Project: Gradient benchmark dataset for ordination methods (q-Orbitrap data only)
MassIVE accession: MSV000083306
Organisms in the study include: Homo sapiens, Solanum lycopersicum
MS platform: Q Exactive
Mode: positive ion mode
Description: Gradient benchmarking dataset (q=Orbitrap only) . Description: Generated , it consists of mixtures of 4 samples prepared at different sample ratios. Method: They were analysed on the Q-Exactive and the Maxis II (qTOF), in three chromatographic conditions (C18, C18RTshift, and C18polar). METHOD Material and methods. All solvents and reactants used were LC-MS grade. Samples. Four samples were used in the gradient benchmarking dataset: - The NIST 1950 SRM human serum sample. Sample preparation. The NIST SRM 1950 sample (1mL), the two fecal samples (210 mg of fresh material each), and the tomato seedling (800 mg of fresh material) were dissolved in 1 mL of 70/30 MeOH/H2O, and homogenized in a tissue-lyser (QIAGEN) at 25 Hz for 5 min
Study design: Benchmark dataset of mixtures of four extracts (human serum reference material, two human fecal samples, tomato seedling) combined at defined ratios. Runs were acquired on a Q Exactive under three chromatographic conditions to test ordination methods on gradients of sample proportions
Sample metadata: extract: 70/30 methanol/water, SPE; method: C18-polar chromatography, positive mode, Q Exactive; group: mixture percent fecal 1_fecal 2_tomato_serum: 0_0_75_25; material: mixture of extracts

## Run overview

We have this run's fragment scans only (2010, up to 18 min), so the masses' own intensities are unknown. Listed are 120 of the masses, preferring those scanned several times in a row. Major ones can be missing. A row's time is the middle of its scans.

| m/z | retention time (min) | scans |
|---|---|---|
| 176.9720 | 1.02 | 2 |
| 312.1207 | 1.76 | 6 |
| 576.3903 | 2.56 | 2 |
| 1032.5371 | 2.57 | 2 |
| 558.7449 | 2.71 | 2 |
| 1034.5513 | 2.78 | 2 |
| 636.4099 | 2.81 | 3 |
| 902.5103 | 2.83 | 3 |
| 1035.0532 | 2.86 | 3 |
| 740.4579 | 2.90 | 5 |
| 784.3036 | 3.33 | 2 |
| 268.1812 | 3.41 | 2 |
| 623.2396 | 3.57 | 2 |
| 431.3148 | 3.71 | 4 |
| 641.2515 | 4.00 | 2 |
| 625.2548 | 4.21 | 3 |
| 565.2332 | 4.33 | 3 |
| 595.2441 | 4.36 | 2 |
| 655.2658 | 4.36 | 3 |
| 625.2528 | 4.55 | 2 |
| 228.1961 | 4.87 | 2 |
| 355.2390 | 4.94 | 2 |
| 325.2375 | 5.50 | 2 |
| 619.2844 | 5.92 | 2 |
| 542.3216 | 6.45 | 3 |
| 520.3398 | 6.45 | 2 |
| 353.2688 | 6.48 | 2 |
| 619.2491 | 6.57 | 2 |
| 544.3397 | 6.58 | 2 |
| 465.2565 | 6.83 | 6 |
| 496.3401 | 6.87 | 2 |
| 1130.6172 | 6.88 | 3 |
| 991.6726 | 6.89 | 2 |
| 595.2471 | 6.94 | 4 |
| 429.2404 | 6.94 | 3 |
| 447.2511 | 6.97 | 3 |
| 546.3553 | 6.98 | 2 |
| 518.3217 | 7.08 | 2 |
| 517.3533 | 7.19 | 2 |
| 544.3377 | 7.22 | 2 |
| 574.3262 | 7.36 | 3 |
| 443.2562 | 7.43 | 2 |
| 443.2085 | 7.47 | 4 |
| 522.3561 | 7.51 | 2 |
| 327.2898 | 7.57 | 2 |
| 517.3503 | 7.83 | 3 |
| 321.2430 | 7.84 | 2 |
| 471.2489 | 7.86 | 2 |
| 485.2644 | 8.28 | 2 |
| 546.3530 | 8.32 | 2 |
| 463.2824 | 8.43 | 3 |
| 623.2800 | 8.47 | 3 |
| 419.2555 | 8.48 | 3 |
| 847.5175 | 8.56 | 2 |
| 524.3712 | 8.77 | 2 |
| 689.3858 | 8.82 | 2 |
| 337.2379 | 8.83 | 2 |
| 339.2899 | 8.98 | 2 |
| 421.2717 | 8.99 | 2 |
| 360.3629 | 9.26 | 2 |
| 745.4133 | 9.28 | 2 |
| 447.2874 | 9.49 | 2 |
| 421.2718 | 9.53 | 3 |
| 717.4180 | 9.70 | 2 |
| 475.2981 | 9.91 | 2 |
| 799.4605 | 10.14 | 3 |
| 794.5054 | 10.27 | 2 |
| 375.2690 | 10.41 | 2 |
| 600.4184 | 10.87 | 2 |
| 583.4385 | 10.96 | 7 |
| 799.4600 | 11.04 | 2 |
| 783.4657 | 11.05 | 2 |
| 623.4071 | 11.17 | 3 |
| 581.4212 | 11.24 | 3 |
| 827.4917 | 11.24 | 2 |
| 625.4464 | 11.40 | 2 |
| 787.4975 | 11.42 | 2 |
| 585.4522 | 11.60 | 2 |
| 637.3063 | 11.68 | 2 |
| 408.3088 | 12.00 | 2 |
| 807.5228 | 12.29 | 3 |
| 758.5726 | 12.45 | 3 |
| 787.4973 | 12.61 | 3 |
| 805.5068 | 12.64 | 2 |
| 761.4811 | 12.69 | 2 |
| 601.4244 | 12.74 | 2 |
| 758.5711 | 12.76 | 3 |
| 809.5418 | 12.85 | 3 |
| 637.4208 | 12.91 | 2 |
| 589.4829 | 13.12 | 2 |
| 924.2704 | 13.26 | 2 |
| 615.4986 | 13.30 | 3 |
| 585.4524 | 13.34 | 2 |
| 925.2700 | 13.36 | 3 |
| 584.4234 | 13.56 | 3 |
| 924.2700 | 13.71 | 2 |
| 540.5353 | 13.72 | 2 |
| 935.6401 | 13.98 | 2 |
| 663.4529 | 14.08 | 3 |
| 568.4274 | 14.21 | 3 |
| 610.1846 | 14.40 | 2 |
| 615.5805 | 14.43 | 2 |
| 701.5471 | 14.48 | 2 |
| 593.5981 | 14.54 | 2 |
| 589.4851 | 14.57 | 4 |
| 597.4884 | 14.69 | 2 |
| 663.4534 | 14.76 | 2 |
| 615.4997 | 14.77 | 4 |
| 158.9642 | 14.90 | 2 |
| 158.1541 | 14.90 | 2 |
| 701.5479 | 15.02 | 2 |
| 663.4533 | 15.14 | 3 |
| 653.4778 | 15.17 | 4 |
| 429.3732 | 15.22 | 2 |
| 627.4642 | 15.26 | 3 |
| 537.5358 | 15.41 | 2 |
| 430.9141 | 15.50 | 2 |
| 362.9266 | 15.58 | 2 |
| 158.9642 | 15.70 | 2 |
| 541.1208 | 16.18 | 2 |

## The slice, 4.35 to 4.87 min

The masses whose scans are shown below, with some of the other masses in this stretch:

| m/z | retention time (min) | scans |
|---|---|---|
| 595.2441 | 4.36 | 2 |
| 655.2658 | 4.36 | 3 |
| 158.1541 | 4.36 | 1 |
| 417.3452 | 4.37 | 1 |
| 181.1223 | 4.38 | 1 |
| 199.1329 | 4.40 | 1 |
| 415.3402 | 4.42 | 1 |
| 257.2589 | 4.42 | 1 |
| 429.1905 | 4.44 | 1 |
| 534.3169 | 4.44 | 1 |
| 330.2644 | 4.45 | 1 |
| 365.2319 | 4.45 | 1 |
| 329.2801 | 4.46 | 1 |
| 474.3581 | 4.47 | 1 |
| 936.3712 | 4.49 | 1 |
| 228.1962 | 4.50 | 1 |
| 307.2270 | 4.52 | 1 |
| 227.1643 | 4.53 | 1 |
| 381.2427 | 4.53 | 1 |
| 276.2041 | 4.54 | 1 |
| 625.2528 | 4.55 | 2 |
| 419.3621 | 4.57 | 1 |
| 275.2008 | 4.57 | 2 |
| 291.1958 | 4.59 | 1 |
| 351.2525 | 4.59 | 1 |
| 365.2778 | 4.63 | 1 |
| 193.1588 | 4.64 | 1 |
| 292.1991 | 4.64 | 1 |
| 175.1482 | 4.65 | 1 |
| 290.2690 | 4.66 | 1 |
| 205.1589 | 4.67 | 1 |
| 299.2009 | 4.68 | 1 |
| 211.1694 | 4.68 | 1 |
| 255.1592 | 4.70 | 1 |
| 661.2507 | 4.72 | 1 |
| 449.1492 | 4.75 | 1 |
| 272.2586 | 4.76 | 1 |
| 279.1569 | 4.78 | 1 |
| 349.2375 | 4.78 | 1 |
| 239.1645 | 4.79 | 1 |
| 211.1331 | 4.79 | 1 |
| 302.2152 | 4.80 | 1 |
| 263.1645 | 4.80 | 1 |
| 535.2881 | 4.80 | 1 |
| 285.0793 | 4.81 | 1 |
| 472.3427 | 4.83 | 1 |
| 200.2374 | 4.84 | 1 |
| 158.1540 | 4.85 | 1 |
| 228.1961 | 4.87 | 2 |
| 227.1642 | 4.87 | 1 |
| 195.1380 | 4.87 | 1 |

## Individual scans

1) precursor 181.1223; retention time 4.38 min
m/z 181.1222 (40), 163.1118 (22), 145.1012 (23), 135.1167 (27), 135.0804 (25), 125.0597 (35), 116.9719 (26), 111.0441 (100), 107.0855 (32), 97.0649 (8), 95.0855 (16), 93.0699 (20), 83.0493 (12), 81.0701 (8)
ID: Composition C11H17O2+; not identified further. Estimated probability 1.00.
Annotated peaks: 181.1222 = C11H17O2+ precursor; 163.1118 = C11H15O+ loss of H2O; 145.1012 = C11H13+ loss of 2 H2O; 135.1167 = C10H15+ loss of CH2O2; 135.0804 = C9H11O+ loss of C2H6O; 125.0597 = C7H9O2+ loss of C4H8; 111.0441 = C6H7O2+ loss of C5H10; 107.0855 = C8H11+ loss of C3H6O2; 97.0649 = C6H9O+ loss of C5H8O; 95.0855 = C7H11+ loss of C4H6O2; 93.0699 = C7H9+ loss of C4H8O2; 83.0493 = C5H7O+ loss of C6H10O; 81.0701 = C6H9+

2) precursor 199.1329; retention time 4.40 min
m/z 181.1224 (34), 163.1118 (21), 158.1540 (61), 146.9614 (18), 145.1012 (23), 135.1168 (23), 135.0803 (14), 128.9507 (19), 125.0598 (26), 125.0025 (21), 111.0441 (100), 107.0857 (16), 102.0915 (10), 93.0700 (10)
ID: C11H19O3+; most likely C11H18O3 as [M+H]+. No structure assigned. Estimated probability 0.92.
Annotated peaks: 181.1224 = C11H17O2+ loss of H2O; 163.1118 = C11H15O+ loss of 2 H2O; 145.1012 = C11H13+ loss of 3 H2O; 135.1168 = C10H15+ loss of CH2O2 + H2O; 135.0803 = C9H11O+; 125.0598 = C7H9O2+ loss of C4H10O; 111.0441 = C6H7O2+ loss of C5H12O; 107.0857 = C8H11+ loss of C3H8O3; 93.0700 = C7H9+

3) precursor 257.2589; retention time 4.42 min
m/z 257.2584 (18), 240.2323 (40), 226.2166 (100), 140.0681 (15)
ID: C15H33N2O+; most likely C15H32N2O as [M+H]+. No structure assigned. Estimated probability 0.98.
Annotated peaks: 257.2584 = C15H33N2O+ precursor; 240.2323 = C15H30NO+ loss of NH3; 226.2166 = C14H28NO+ loss of CH5N
Ranked candidates for C15H32N2O [M+H]+: N-(2-aminoethyl)-N-methyldodecanamide, CCCCCCCCCCCC(=O)N(C)CCN, p=0.21; N-[2-(methylamino)ethyl]dodecanamide, CCCCCCCCCCCC(=O)NCCNC, p=0.13; none of these, p=0.66

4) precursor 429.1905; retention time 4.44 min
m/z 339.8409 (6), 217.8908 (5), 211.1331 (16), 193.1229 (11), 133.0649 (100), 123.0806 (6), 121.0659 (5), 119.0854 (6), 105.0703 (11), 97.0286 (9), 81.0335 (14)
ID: Tentative composition C24H29O7+. Estimated probability 0.83.
Annotated peaks: 211.1331 = C12H19O3+; 193.1229 = C12H17O2+; 133.0649 = C9H9O+; 123.0806 = C8H11O+; 119.0854 = C9H11+; 105.0703 = C8H9+; 97.0286 = C5H5O2+; 81.0335 = C5H5O+

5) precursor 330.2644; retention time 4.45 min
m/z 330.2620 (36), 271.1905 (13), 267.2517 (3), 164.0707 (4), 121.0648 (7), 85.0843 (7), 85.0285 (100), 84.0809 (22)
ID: acylcarnitine; CAR 11:0; C18H35NO4; [M+H]+.
Annotated peaks: 330.2620 = C18H36NO4+ precursor; 271.1905 = C15H27O4+ loss of C3H9N; 121.0648 = C8H9O+; 85.0285 = C4H5O2+; 84.0809 = C5H10N+

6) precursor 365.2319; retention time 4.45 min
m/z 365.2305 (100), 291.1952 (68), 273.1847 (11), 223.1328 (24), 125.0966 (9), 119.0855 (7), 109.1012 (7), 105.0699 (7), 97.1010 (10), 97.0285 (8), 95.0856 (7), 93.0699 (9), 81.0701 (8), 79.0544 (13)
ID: Composition C21H33O5+; not identified further. Estimated probability 0.99.
Annotated peaks: 365.2305 = C21H33O5+ precursor; 291.1952 = C18H27O3+ loss of C3H6O2; 273.1847 = C18H25O2+ loss of C3H8O3; 223.1328 = C13H19O3+; 125.0966 = C8H13O+; 119.0855 = C9H11+; 109.1012 = C8H13+; 105.0699 = C8H9+; 97.1010 = C7H13+; 97.0285 = C5H5O2+; 95.0856 = C7H11+; 93.0699 = C7H9+; 81.0701 = C6H9+; 79.0544 = C6H7+

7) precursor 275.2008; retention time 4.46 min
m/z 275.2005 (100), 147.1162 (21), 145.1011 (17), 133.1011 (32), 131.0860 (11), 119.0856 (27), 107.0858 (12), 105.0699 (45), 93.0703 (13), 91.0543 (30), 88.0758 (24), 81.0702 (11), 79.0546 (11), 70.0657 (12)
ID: Small ions: 145.1011 C11H13+, 133.1011 C10H13+, 131.0860 C10H11+, 119.0856 C9H11+, 107.0858 C8H11+, 105.0699 C8H9+, 93.0703 C7H9+, 91.0543 C7H7+, 81.0702 C6H9+, 79.0546 C6H7+. Commonly read as 91.0543 (benzyl or tropylium), though other structures fit.

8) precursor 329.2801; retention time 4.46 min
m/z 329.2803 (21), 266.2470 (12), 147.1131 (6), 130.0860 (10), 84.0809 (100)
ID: [M+H]+, C18H36N2O3, CCCCCCCCCCCC(=O)NCCCCC(N)C(=O)O, Lauroyl Lysine [level 2] Branching and double-bond position are not determined by this spectrum.
Annotated peaks: 329.2803 = C18H37N2O3+ precursor; 266.2470 = C17H32NO+ loss of CH5NO2; 147.1131 = C6H15N2O2+; 130.0860 = C6H12NO2+; 84.0809 = C5H10N+

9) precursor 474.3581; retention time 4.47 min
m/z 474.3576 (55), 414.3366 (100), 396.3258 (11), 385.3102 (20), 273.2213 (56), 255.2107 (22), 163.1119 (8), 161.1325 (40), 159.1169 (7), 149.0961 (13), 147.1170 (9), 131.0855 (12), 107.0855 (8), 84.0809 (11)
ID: Composition C29H48NO4+; not identified further. Estimated probability 1.00.
Annotated peaks: 474.3576 = C29H48NO4+ precursor; 414.3366 = C27H44NO2+ loss of C2H4O2; 396.3258 = C27H42NO+ loss of C2H6O3; 385.3102 = C26H41O2+ loss of C3H7NO2; 273.2213 = C19H29O+; 255.2107 = C19H27+; 163.1119 = C11H15O+; 161.1325 = C12H17+; 159.1169 = C12H15+; 149.0961 = C10H13O+; 147.1170 = C11H15+; 131.0855 = C10H11+; 107.0855 = C8H11+; 84.0809 = C5H10N+

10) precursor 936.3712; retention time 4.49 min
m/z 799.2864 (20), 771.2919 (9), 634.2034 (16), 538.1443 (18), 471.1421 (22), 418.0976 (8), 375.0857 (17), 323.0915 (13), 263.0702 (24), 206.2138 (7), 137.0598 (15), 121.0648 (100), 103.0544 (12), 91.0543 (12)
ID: Small ions: 137.0598 C8H9O2+, 121.0648 C8H9O+, 103.0544 C8H7+, 91.0543 C7H7+.

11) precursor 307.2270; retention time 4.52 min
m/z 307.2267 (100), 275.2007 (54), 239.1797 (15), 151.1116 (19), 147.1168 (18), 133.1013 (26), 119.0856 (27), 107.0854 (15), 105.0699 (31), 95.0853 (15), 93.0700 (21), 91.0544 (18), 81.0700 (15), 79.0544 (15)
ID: Composition C19H31O3+; not identified further. Estimated probability 1.00.
Annotated peaks: 307.2267 = C19H31O3+ precursor; 275.2007 = C18H27O2+ loss of CH4O; 239.1797 = C18H23+; 151.1116 = C10H15O+; 147.1168 = C11H15+; 133.1013 = C10H13+; 119.0856 = C9H11+; 107.0854 = C8H11+; 105.0699 = C8H9+; 95.0853 = C7H11+; 93.0700 = C7H9+; 91.0544 = C7H7+; 81.0700 = C6H9+; 79.0544 = C6H7+

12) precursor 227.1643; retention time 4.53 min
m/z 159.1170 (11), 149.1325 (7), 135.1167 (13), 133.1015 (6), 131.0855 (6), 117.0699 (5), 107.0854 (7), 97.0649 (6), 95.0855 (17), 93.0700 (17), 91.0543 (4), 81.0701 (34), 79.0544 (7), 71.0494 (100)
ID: Composition C13H23O3+; not identified further. Estimated probability 1.00.
Annotated peaks: 159.1170 = C12H15+; 149.1325 = C11H17+ loss of C2H6O3; 135.1167 = C10H15+ loss of C3H8O3; 133.1015 = C10H13+; 131.0855 = C10H11+; 117.0699 = C9H9+; 107.0854 = C8H11+; 97.0649 = C6H9O+; 95.0855 = C7H11+; 93.0700 = C7H9+; 81.0701 = C6H9+; 79.0544 = C6H7+; 71.0494 = C4H7O+

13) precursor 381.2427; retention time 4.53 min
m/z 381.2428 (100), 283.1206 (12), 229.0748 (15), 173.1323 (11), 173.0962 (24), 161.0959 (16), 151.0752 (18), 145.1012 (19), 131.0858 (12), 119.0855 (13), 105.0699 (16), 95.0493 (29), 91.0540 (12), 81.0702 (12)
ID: Composition C25H33O3+; not identified further. Estimated probability 0.98.
Annotated peaks: 381.2428 = C25H33O3+ precursor; 173.1323 = C13H17+; 173.0962 = C12H13O+; 161.0959 = C11H13O+; 151.0752 = C9H11O2+; 145.1012 = C11H13+; 131.0858 = C10H11+; 119.0855 = C9H11+; 105.0699 = C8H9+; 95.0493 = C6H7O+; 91.0540 = C7H7+; 81.0702 = C6H9+

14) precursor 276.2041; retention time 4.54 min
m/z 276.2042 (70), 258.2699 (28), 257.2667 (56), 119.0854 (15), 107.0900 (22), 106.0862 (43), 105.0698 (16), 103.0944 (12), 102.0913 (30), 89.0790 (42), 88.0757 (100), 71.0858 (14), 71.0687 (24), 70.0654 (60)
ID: Small ions: 102.0913 C5H12NO+, 88.0757 C4H10NO+, 71.0858 C5H11+, 70.0654 C4H8N+. Commonly read as 70.0654 (proline immonium), though other structures fit.

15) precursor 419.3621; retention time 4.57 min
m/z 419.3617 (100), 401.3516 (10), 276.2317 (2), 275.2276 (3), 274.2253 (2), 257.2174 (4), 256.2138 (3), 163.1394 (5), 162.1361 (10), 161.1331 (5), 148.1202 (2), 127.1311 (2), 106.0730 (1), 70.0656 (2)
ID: Losses from the precursor: H2O to 401.3516. Small ions: 70.0656 C4H8N+. Commonly read as 70.0656 (proline immonium), though other structures fit.

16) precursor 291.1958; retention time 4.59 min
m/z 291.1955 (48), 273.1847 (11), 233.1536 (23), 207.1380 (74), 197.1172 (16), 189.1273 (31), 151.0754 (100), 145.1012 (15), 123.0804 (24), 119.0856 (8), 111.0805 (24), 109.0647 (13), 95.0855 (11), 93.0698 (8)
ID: Composition C18H27O3+; not identified further. Estimated probability 0.99.
Annotated peaks: 291.1955 = C18H27O3+ precursor; 273.1847 = C18H25O2+ loss of H2O; 233.1536 = C15H21O2+ loss of C3H6O; 207.1380 = C13H19O2+ loss of C5H8O; 197.1172 = C11H17O3+ loss of C7H10; 189.1273 = C13H17O+; 151.0754 = C9H11O2+; 145.1012 = C11H13+; 123.0804 = C8H11O+; 119.0856 = C9H11+; 111.0805 = C7H11O+; 109.0647 = C7H9O+; 95.0855 = C7H11+; 93.0698 = C7H9+

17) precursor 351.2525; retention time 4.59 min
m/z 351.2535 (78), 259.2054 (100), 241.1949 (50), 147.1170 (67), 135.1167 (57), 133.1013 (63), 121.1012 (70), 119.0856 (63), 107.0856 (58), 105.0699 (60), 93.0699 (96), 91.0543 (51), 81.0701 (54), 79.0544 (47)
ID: C21H35O4+; most likely C21H34O4 as [M+H]+. No structure assigned. Estimated probability 0.92.
Annotated peaks: 351.2535 = C21H35O4+ precursor; 259.2054 = C18H27O+ loss of C3H8O3; 241.1949 = C18H25+; 147.1170 = C11H15+; 135.1167 = C10H15+; 133.1013 = C10H13+; 119.0856 = C9H11+; 107.0856 = C8H11+; 105.0699 = C8H9+; 93.0699 = C7H9+; 91.0543 = C7H7+; 81.0701 = C6H9+; 79.0544 = C6H7+

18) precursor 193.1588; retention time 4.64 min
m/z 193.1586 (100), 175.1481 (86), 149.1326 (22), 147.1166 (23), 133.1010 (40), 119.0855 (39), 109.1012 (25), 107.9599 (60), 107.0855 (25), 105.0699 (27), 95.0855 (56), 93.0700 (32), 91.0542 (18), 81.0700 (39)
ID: Composition C13H21O+; not identified further. Estimated probability 1.00.
Annotated peaks: 193.1586 = C13H21O+ precursor; 175.1481 = C13H19+ loss of H2O; 149.1326 = C11H17+ loss of C2H4O; 147.1166 = C11H15+ loss of C2H6O; 133.1010 = C10H13+ loss of C3H8O; 119.0855 = C9H11+ loss of C4H10O; 109.1012 = C8H13+ loss of C5H8O; 107.0855 = C8H11+ loss of C5H10O; 105.0699 = C8H9+ loss of C5H12O; 95.0855 = C7H11+ loss of C6H10O; 93.0700 = C7H9+; 91.0542 = C7H7+; 81.0700 = C6H9+

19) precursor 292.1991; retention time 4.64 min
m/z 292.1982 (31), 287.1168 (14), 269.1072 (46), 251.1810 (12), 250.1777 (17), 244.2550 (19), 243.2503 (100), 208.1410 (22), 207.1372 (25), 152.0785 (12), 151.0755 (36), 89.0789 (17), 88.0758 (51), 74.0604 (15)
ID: Composition C18H27O3+; not identified further. The selected precursor is its M+1 isotope peak.

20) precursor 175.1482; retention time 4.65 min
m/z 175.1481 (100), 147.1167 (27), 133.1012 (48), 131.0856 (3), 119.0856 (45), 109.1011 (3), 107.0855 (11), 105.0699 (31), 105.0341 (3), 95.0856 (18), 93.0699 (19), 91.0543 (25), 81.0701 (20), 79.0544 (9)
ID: Composition C13H19+; not identified further. May be an in-source fragment. Estimated probability 1.00.
Annotated peaks: 175.1481 = C13H19+ precursor; 147.1167 = C11H15+ loss of C2H4; 133.1012 = C10H13+ loss of C3H6; 131.0856 = C10H11+ loss of C3H8; 119.0856 = C9H11+ loss of C4H8; 109.1011 = C8H13+ loss of C5H6; 107.0855 = C8H11+ loss of C5H8; 105.0699 = C8H9+ loss of C5H10; 95.0856 = C7H11+ loss of C6H8; 93.0699 = C7H9+ loss of C6H10; 91.0543 = C7H7+ loss of C6H12; 81.0701 = C6H9+ loss of C7H10; 79.0544 = C6H7+ loss of C7H12

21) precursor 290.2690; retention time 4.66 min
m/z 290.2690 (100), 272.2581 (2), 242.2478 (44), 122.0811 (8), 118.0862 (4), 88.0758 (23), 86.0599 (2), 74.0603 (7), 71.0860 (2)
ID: Tentative composition C16H36NO3+. Estimated probability 0.50.
Annotated peaks: 290.2690 = C16H36NO3+ precursor; 272.2581 = C16H34NO2+ loss of H2O; 242.2478 = C15H32NO+ loss of CH4O2; 122.0811 = C4H12NO3+; 118.0862 = C5H12NO2+; 88.0758 = C4H10NO+; 74.0603 = C3H8NO+; 71.0860 = C5H11+
Ranked candidates for C16H36NO3 [M]+: dodecyl-hydroxy-bis(2-hydroxyethyl)azanium, CCCCCCCCCCCC[N+](O)(CCO)CCO, p=0.29; none of these, p=0.71

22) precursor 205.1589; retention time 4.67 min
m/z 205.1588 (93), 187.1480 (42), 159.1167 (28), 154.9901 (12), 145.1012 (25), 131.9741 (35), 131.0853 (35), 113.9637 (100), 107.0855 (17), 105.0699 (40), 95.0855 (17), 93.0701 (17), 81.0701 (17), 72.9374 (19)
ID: Composition C14H21O+; not identified further. Estimated probability 1.00.
Annotated peaks: 205.1588 = C14H21O+ precursor; 187.1480 = C14H19+ loss of H2O; 159.1167 = C12H15+ loss of C2H6O; 145.1012 = C11H13+ loss of C3H8O; 131.0853 = C10H11+ loss of C4H10O; 107.0855 = C8H11+ loss of C6H10O; 105.0699 = C8H9+; 95.0855 = C7H11+; 93.0701 = C7H9+; 81.0701 = C6H9+

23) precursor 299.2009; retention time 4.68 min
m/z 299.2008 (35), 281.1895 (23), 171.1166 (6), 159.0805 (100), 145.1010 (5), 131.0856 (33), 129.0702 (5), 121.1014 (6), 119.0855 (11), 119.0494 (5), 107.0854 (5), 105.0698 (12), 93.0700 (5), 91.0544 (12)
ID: Composition C20H27O2+; not identified further. Estimated probability 1.00.
Annotated peaks: 299.2008 = C20H27O2+ precursor; 281.1895 = C20H25O+ loss of H2O; 171.1166 = C13H15+; 159.0805 = C11H11O+; 145.1010 = C11H13+; 131.0856 = C10H11+; 129.0702 = C10H9+; 119.0855 = C9H11+; 119.0494 = C8H7O+; 107.0854 = C8H11+; 105.0698 = C8H9+; 93.0700 = C7H9+; 91.0544 = C7H7+

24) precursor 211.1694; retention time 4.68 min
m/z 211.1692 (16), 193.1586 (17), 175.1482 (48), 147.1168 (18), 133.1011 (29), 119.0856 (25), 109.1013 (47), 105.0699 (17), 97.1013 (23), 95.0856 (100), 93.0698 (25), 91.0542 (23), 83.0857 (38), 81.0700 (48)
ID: Probably FA 13:1;O, C13H24O3, as [M+H-H2O]+. Estimated probability 0.73.
Annotated peaks: 211.1692 = C13H23O2+ precursor; 193.1586 = C13H21O+ loss of H2O; 175.1482 = C13H19+ loss of 2 H2O; 147.1168 = C11H15+; 133.1011 = C10H13+; 109.1013 = C8H13+; 105.0699 = C8H9+; 97.1013 = C7H13+; 95.0856 = C7H11+; 93.0698 = C7H9+; 91.0542 = C7H7+; 83.0857 = C6H11+; 81.0700 = C6H9+

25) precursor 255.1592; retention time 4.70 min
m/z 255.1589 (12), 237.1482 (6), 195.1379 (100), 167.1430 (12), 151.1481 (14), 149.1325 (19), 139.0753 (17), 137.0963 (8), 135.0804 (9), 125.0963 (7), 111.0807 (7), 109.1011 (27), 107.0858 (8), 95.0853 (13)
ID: Composition C14H23O4+; not identified further. Estimated probability 0.99.
Annotated peaks: 255.1589 = C14H23O4+ precursor; 237.1482 = C14H21O3+ loss of H2O; 195.1379 = C12H19O2+ loss of C2H4O2; 167.1430 = C11H19O+ loss of C3H4O3; 151.1481 = C11H19+; 149.1325 = C11H17+; 139.0753 = C8H11O2+; 137.0963 = C9H13O+; 135.0804 = C9H11O+; 125.0963 = C8H13O+; 111.0807 = C7H11O+; 109.1011 = C8H13+; 107.0858 = C8H11+; 95.0853 = C7H11+

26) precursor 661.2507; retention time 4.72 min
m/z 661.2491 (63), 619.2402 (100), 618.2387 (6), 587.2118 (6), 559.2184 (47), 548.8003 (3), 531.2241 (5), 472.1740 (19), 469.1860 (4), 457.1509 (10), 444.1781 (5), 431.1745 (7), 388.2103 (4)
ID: Candidate ion formulas, none certain: C33H41O14+, score 0.61. Top candidate: [M+H]+ of C33H40O14. If C33H41O14+: peaks explained: 619.2402 C31H39O13+, 587.2118 C30H35O12+, 559.2184 C29H35O11+, 531.2241 C28H35O10+, 457.1509 C24H25O9+. Losses from the precursor: C2H2O to 619.2402.

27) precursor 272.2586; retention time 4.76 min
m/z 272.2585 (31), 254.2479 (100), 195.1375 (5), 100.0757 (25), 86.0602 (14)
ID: C16H34NO2+; most likely C16H33NO2 as [M+H]+. No structure assigned. Estimated probability 0.80.
Annotated peaks: 272.2585 = C16H34NO2+ precursor; 254.2479 = C16H32NO+ loss of H2O; 100.0757 = C5H10NO+; 86.0602 = C4H8NO+
Ranked candidates for C16H33NO2 [M+H]+: CCCCCCCCCCCCN1CCOC(O)C1 (in silico), p=0.11; none of these, p=0.89

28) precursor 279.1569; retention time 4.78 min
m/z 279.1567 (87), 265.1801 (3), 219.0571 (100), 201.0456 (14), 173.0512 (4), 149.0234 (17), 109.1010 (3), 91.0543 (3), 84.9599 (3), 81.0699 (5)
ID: Tentative composition C14H24NaO4+. This ion alone may not settle the call.

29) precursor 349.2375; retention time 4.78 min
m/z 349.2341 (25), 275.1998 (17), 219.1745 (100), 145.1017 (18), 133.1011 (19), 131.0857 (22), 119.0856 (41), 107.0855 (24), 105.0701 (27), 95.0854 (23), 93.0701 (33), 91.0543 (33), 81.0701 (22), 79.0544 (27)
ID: Composition C21H33O4+; not identified further. Estimated probability 0.98.
Annotated peaks: 349.2341 = C21H33O4+ precursor; 275.1998 = C18H27O2+ loss of C3H6O2; 219.1745 = C15H23O+; 145.1017 = C11H13+; 133.1011 = C10H13+; 131.0857 = C10H11+; 119.0856 = C9H11+; 107.0855 = C8H11+; 105.0701 = C8H9+; 95.0854 = C7H11+; 93.0701 = C7H9+; 91.0543 = C7H7+; 81.0701 = C6H9+; 79.0544 = C6H7+

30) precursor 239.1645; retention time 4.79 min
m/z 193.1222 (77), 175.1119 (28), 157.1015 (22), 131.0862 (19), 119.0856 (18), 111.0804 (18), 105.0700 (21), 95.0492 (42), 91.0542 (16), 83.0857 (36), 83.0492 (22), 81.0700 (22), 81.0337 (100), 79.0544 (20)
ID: Composition C14H23O3+; not identified further. Estimated probability 1.00.
Annotated peaks: 193.1222 = C12H17O2+ loss of C2H6O; 175.1119 = C12H15O+; 157.1015 = C12H13+; 131.0862 = C10H11+; 119.0856 = C9H11+; 111.0804 = C7H11O+; 105.0700 = C8H9+; 95.0492 = C6H7O+; 91.0542 = C7H7+; 83.0857 = C6H11+; 83.0492 = C5H7O+; 81.0700 = C6H9+; 81.0337 = C5H5O+; 79.0544 = C6H7+

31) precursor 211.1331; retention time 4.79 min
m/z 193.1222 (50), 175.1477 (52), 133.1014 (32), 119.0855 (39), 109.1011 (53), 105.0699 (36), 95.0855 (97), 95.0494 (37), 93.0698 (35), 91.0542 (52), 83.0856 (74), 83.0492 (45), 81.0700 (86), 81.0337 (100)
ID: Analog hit: Brassylic acid | O=C(O)CCCCCCCCCCCC(=O)O | [M+H-H2O]+ | delta -16.0313 | -CH4. That gives C12H19O3+. The formula is firmer than the structure.
Annotated peaks: 193.1222 = C12H17O2+ loss of H2O; 133.1014 = C10H13+ loss of C2H6O3; 119.0855 = C9H11+ loss of C3H8O3; 109.1011 = C8H13+; 105.0699 = C8H9+; 95.0855 = C7H11+; 95.0494 = C6H7O+; 93.0698 = C7H9+; 91.0542 = C7H7+; 83.0856 = C6H11+; 83.0492 = C5H7O+; 81.0700 = C6H9+; 81.0337 = C5H5O+

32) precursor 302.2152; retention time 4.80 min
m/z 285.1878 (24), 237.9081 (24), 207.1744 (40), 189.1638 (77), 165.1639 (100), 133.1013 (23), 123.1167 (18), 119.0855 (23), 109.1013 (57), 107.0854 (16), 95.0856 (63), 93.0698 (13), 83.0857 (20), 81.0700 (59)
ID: Tentative composition C16H32NO2S+. Estimated probability 0.81.
Annotated peaks: 285.1878 = C16H29O2S+ loss of NH3; 207.1744 = C14H23O+; 189.1638 = C14H21+; 165.1639 = C12H21+; 133.1013 = C10H13+; 123.1167 = C9H15+; 119.0855 = C9H11+; 109.1013 = C8H13+; 107.0854 = C8H11+; 95.0856 = C7H11+; 93.0698 = C7H9+; 83.0857 = C6H11+; 81.0700 = C6H9+

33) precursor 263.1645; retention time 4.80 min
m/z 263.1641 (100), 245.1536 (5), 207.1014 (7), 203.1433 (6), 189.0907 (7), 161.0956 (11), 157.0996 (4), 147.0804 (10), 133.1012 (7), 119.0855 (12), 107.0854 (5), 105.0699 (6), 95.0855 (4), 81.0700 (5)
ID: Composition C16H23O3+; not identified further. Estimated probability 1.00.
Annotated peaks: 263.1641 = C16H23O3+ precursor; 245.1536 = C16H21O2+ loss of H2O; 207.1014 = C12H15O3+ loss of C4H8; 203.1433 = C14H19O+ loss of C2H4O2; 189.0907 = C12H13O2+ loss of C4H10O; 161.0956 = C11H13O+; 147.0804 = C10H11O+; 133.1012 = C10H13+; 119.0855 = C9H11+; 107.0854 = C8H11+; 105.0699 = C8H9+; 95.0855 = C7H11+; 81.0700 = C6H9+

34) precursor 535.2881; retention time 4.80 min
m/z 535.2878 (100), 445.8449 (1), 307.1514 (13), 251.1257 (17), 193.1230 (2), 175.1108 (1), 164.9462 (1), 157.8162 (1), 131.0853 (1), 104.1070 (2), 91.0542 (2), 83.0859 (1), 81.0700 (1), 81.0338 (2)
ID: C27H44NaO9+; most likely C27H44O9 as [M+Na]+. No structure assigned. Estimated probability 0.96.
Annotated peaks: 535.2878 = C27H44NaO9+ precursor; 307.1514 = C15H24NaO5+; 251.1257 = C12H20NaO4+; 193.1230 = C12H17O2+; 175.1108 = C12H15O+; 131.0853 = C10H11+; 91.0542 = C7H7+; 83.0859 = C6H11+; 81.0700 = C6H9+; 81.0338 = C5H5O+

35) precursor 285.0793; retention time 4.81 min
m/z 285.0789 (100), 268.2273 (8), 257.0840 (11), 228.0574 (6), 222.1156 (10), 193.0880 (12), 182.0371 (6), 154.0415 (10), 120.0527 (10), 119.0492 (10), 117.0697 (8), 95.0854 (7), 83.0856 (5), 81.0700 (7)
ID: C16H14ClN2O+; most likely C16H13ClN2O as [M+H]+. No structure assigned. Estimated probability 1.00.
Annotated peaks: 285.0789 = C16H14ClN2O+ precursor; 257.0840 = C15H14ClN2+ loss of CO; 228.0574 = C14H11ClN+ loss of C2H3NO; 222.1156 = C15H14N2+•; 193.0880 = C14H11N+•; 182.0371 = C9H9ClNO+; 154.0415 = C8H9ClN+; 119.0492 = C8H7O+; 117.0697 = C9H9+; 81.0700 = C6H9+

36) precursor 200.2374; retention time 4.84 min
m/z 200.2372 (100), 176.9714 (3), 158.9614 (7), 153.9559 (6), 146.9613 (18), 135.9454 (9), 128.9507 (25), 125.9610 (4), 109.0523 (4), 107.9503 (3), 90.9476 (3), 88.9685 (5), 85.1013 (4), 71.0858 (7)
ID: Tentative composition C13H30N+. This spectrum alone may not be enough to confirm it.

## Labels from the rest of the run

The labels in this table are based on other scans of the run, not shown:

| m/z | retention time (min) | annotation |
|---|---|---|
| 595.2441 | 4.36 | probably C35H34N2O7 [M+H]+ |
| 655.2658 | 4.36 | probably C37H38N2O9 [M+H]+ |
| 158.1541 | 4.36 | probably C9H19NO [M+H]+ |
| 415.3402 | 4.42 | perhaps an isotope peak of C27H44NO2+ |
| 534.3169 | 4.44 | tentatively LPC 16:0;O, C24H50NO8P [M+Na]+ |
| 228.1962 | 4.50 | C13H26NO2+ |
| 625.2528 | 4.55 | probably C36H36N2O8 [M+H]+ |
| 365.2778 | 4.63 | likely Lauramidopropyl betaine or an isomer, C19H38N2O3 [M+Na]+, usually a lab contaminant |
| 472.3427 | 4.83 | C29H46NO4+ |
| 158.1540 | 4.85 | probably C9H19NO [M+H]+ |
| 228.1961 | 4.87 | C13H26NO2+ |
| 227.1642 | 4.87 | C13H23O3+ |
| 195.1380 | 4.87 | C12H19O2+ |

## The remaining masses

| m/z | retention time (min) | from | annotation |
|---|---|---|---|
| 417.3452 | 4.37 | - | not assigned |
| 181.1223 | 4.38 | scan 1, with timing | probably [M+H-H2O]+ of the molecule that gives 199.1329 (C11H18O3) |
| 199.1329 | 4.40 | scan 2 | probably C11H18O3 [M+H]+ |
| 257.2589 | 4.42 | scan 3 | probably C15H32N2O [M+H]+ |
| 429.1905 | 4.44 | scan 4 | tentatively C24H29O7+ |
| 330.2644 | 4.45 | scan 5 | CAR 11:0, C18H35NO4 [M+H]+ |
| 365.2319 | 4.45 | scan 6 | C21H33O5+ |
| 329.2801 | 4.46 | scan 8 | putatively Lauroyl Lysine or an isomer, C18H36N2O3 [M+H]+ |
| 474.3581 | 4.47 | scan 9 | C29H48NO4+ |
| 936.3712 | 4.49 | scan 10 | not assigned |
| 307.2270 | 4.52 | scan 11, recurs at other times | C19H31O3+ (perhaps background, or a peak's tail) |
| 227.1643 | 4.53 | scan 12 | C13H23O3+ |
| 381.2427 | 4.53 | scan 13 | C25H33O3+ |
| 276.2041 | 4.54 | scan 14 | not assigned |
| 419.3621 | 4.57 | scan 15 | not assigned |
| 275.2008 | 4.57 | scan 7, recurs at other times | not assigned (perhaps background, or a peak's tail) |
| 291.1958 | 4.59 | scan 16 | C18H27O3+ |
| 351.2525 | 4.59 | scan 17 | probably C21H34O4 [M+H]+ |
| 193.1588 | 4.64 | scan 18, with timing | probably [M+H-2H2O]+ of the molecule that gives 211.1694 (likely FA 13:1;O) |
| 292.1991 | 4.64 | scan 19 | perhaps an isotope peak of C18H27O3+ |
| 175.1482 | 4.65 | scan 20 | C13H19+ |
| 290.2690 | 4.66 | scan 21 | tentatively C16H36NO3+ |
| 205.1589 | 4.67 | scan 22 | C14H21O+ |
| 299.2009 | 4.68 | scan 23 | C20H27O2+ |
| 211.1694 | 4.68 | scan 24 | likely FA 13:1;O, C13H24O3 [M+H-H2O]+ |
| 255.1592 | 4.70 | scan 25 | C14H23O4+ |
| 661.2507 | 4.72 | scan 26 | not assigned |
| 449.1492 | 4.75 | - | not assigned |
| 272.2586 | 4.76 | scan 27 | probably C16H33NO2 [M+H]+ |
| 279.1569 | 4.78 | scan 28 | tentatively C14H24NaO4+ |
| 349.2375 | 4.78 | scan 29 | C21H33O4+ |
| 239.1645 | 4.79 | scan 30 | C14H23O3+ |
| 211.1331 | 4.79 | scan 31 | C12H19O3+ |
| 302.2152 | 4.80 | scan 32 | tentatively C16H32NO2S+ |
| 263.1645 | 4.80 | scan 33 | C16H23O3+ |
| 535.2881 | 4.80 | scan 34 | probably C27H44O9 [M+Na]+ |
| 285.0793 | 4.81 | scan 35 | probably C16H13ClN2O [M+H]+ |
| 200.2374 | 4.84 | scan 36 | tentatively C13H30N+ |

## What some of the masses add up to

- At 4.40 min, 2 masses probably come from one molecule, C11H18O3: 199.1329 [M+H]+ and 181.1223 [M+H-H2O]+.
- At 4.68 min, 2 masses probably come from one molecule, likely FA 13:1;O (C13H24O3): 211.1694 [M+H-H2O]+ and 193.1588 [M+H-2H2O]+.